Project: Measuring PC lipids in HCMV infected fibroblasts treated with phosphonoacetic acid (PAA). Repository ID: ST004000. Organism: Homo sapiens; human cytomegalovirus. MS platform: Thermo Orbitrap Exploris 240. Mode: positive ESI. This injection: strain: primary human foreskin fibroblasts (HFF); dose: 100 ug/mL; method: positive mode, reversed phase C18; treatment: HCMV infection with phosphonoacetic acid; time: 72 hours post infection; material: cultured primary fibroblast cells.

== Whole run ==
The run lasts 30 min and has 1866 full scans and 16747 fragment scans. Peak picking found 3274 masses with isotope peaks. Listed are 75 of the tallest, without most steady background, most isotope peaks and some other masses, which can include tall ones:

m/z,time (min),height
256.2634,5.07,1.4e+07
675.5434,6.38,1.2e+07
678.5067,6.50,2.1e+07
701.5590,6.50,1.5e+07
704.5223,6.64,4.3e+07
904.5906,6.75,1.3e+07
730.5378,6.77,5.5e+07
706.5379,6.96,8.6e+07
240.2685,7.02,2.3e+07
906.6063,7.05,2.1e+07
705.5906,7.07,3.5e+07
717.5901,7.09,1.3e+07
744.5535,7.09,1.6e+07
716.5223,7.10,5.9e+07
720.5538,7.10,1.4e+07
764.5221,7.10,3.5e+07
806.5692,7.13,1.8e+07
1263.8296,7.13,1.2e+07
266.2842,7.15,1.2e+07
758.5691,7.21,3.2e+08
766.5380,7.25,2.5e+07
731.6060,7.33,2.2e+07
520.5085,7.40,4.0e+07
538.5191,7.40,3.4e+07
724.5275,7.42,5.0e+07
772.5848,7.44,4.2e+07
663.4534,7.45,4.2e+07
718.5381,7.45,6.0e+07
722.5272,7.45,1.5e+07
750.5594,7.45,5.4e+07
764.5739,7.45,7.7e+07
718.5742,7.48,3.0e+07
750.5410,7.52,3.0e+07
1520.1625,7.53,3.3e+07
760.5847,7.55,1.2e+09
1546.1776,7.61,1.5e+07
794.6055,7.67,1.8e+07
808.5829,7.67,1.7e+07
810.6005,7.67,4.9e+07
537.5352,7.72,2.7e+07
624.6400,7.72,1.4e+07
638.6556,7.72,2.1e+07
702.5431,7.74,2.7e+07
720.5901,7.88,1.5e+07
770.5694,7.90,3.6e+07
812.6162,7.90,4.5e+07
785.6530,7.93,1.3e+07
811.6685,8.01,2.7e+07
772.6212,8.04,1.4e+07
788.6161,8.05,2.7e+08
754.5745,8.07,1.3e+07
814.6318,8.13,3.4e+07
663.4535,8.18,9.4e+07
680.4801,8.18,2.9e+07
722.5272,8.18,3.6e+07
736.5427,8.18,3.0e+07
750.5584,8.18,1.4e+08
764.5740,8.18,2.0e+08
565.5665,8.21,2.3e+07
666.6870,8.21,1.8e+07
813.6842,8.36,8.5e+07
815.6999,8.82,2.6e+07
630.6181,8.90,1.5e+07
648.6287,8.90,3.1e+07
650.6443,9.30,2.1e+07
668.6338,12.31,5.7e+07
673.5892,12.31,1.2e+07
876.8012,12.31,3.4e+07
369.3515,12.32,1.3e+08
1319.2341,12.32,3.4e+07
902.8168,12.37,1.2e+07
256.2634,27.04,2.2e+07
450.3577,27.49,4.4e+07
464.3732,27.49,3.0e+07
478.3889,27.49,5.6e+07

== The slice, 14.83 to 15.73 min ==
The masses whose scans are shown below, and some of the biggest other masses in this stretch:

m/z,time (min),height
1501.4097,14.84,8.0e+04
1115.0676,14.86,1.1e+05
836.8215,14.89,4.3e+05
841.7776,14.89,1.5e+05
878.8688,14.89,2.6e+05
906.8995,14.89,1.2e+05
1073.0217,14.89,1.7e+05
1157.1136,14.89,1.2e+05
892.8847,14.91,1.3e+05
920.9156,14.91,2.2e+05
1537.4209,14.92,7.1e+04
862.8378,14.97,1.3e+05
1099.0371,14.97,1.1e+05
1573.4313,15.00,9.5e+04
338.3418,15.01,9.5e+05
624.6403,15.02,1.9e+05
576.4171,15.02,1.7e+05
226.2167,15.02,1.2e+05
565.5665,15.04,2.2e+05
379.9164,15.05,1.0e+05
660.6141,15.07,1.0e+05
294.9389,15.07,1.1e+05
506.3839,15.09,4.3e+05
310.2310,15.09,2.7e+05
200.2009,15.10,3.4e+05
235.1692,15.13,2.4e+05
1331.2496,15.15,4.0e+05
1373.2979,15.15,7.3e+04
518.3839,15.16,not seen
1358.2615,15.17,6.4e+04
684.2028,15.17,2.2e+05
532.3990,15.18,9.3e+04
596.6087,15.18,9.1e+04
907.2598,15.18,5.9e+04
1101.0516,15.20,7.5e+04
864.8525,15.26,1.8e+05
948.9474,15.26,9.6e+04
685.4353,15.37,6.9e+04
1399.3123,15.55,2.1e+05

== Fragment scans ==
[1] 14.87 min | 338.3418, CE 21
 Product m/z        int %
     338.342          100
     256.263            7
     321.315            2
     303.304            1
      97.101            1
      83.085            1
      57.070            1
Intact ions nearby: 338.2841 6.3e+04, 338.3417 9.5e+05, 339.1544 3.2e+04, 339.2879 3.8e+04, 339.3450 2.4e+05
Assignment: C22H44NO+; most likely C22H43NO as [M+H]+. No structure assigned. Confidence 0.75.
Candidates for C22H43NO [M+H]+, with the chance of each:
N-cyclohexylhexadecanamide, CCCCCCCCCCCCCCCC(=O)NC1CCCCC1 (11%)
none of these (89%)
Fragment ions:
57.070 C4H9+
83.085 C6H11+
97.101 C7H13+
256.263 C16H34NO+ (C6H10 lost)
303.304 C22H39+ (H2O + NH3 lost)
321.315 C22H41O+ (NH3 lost)
338.342 C22H44NO+ precursor

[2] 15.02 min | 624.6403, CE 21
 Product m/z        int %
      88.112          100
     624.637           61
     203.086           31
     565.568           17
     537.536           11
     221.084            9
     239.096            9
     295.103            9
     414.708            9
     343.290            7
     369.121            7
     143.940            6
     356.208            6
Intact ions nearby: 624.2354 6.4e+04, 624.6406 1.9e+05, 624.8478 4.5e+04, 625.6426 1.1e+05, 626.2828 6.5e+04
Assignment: Mass differences fit C3H9N to 565.568. Tentative formulas, best first: C39H82N3O2+, score 0.43.

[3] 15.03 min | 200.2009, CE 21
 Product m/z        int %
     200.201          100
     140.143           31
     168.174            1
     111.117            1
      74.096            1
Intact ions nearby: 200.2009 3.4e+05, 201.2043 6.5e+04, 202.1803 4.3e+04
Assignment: C12H26NO+; most likely C12H25NO as [M+H]+. No structure assigned. Confidence 0.76.
Fragment ions:
140.143 C9H18N+ (C3H8O lost)
200.201 C12H26NO+ precursor

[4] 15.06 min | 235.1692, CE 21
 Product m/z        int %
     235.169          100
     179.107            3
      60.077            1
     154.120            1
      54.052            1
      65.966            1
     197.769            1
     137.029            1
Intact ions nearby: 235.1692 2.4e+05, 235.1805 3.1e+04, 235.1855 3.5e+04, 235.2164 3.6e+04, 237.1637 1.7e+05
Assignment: Tentative composition C15H23O2+.

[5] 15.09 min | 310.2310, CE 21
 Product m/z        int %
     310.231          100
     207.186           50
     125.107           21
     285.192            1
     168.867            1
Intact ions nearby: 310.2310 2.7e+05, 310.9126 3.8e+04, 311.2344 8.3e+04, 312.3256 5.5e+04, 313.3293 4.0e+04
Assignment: Tentative composition C17H32N3S+. A better scan would help confirm this. Confidence 0.86.
Candidates for C17H31N3S [M+H]+, with the chance of each:
N,N'-dicyclohexylthiomorpholine-4-carboximidamide, C1CCC(N=C(NC2CCCCC2)N2CCSCC2)CC1 (12%)
none of these (88%)
Fragment ions:
125.107 C7H13N2+ (C10H19NS lost)
207.186 C13H23N2+ (C4H9NS lost)
310.231 C17H32N3S+ precursor

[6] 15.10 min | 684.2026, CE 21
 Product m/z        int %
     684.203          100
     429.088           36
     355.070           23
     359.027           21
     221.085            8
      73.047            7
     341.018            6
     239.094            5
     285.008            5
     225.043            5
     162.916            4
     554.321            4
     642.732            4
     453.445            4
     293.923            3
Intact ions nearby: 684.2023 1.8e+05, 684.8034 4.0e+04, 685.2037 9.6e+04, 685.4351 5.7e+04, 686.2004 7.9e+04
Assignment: Likely siloxane background ion. Confidence 0.95.

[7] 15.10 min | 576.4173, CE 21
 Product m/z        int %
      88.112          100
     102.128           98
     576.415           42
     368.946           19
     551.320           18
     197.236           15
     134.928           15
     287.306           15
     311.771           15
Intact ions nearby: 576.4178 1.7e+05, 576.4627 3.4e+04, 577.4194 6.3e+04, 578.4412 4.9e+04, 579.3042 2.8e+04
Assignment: No confident match or formula.

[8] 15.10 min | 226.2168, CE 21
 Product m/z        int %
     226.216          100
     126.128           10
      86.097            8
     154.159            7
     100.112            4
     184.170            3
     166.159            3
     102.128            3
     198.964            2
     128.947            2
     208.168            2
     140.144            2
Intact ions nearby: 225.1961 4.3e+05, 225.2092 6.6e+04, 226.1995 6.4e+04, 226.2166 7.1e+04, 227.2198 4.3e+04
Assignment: Mass differences fit C3H6 to 184.170. The spectrum may be mixed.

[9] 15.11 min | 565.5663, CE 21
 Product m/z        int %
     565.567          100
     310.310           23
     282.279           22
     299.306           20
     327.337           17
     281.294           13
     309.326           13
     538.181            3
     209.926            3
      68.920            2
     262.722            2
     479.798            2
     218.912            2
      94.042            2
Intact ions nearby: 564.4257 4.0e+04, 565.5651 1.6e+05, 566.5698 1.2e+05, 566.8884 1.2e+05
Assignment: Likely N-[2-(hexadecanoylamino)ethyl]octadecanamide, CCCCCCCCCCCCCCCCCC(=O)NCCNC(=O)CCCCCCCCCCCCCCC or a close isomer (C36H72N2O2, [M+H]+). Confidence 0.72.
Fragment ions:
281.294 C18H37N2+
282.279 C18H36NO+
299.306 C18H39N2O+
309.326 C20H41N2+
310.310 C20H40NO+
327.337 C20H43N2O+
565.567 C36H73N2O2+ precursor

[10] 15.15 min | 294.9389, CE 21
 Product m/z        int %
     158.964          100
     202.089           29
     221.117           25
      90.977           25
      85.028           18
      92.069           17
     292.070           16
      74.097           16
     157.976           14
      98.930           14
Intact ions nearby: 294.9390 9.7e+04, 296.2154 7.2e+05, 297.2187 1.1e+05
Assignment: Likely salt cluster ion. Confidence 0.80.

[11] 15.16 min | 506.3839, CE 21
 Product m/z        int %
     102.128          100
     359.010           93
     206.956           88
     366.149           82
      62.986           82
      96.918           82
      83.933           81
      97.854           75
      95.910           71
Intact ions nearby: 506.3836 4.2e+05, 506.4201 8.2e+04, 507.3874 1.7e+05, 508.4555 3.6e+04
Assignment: Tentative composition C30H52NO5+. Some main peaks are unassigned, so the spectrum may be mixed.

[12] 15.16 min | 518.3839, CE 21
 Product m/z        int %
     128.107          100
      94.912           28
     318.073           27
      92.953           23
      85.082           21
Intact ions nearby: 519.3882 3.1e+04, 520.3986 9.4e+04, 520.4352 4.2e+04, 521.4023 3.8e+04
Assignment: Tentative composition C31H52NO5+. Some main peaks are unassigned, so the spectrum may be mixed.

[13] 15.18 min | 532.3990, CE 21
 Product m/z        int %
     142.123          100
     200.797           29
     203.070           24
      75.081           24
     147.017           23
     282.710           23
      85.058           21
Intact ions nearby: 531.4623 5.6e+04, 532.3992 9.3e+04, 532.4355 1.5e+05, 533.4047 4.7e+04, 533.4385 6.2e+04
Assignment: Tentative formulas, best first: C32H54NO5+, score 0.51. If C32H54NO5+: fragments: 203.070 C12H11O3+, 75.081 C4H11O+. The spectrum may be mixed.

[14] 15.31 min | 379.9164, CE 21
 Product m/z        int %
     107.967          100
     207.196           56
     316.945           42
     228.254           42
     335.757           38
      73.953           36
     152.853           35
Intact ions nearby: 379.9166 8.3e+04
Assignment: Likely inorganic or metal-containing ion. Confidence 0.65.

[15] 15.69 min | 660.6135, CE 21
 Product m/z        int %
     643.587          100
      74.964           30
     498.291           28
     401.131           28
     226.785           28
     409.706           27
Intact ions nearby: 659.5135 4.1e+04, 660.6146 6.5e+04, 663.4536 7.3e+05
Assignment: Likely inorganic or metal-containing ion. Confidence 0.65.

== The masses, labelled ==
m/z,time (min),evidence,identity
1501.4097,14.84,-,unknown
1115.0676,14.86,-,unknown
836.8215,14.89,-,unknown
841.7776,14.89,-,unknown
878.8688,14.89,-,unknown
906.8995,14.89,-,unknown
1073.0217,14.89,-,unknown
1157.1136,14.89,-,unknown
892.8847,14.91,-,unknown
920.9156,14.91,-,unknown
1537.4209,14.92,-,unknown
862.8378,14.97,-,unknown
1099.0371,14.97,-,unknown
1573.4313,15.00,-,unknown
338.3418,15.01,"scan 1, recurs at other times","probably C22H43NO [M+H]+ (perhaps background, or a peak's tail)"
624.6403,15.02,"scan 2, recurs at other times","unknown (perhaps background, or a peak's tail)"
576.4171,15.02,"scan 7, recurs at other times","unknown (perhaps background, or a peak's tail)"
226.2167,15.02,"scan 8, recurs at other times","unknown (perhaps background, or a peak's tail)"
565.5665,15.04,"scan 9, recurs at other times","likely N-[2-(hexadecanoylamino)ethyl]octadecanamide or an isomer, C36H72N2O2 [M+H]+, usually a lab contaminant (perhaps background, or a peak's tail)"
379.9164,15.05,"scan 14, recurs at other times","probably an inorganic or metal-containing ion (perhaps background, or a peak's tail)"
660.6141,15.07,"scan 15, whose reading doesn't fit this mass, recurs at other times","unknown (perhaps background, or a peak's tail)"
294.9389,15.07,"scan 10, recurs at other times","probably a salt cluster ion (perhaps background, or a peak's tail)"
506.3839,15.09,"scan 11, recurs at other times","tentatively C30H52NO5+ (the spectrum may be mixed) (perhaps background, or a peak's tail)"
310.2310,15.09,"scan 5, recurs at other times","tentatively C17H32N3S+ (perhaps background, or a peak's tail)"
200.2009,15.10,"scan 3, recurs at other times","probably C12H25NO [M+H]+ (perhaps background, or a peak's tail)"
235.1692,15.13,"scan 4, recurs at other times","tentatively C15H23O2+ (perhaps background, or a peak's tail)"
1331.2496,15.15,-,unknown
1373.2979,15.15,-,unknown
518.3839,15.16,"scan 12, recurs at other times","tentatively C31H52NO5+ (the spectrum may be mixed) (not in the survey scan, so doubtful) (perhaps background, or a peak's tail)"
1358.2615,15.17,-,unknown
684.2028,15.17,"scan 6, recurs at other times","probably a siloxane background ion (perhaps background, or a peak's tail)"
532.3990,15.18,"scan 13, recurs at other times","unknown (perhaps background, or a peak's tail)"
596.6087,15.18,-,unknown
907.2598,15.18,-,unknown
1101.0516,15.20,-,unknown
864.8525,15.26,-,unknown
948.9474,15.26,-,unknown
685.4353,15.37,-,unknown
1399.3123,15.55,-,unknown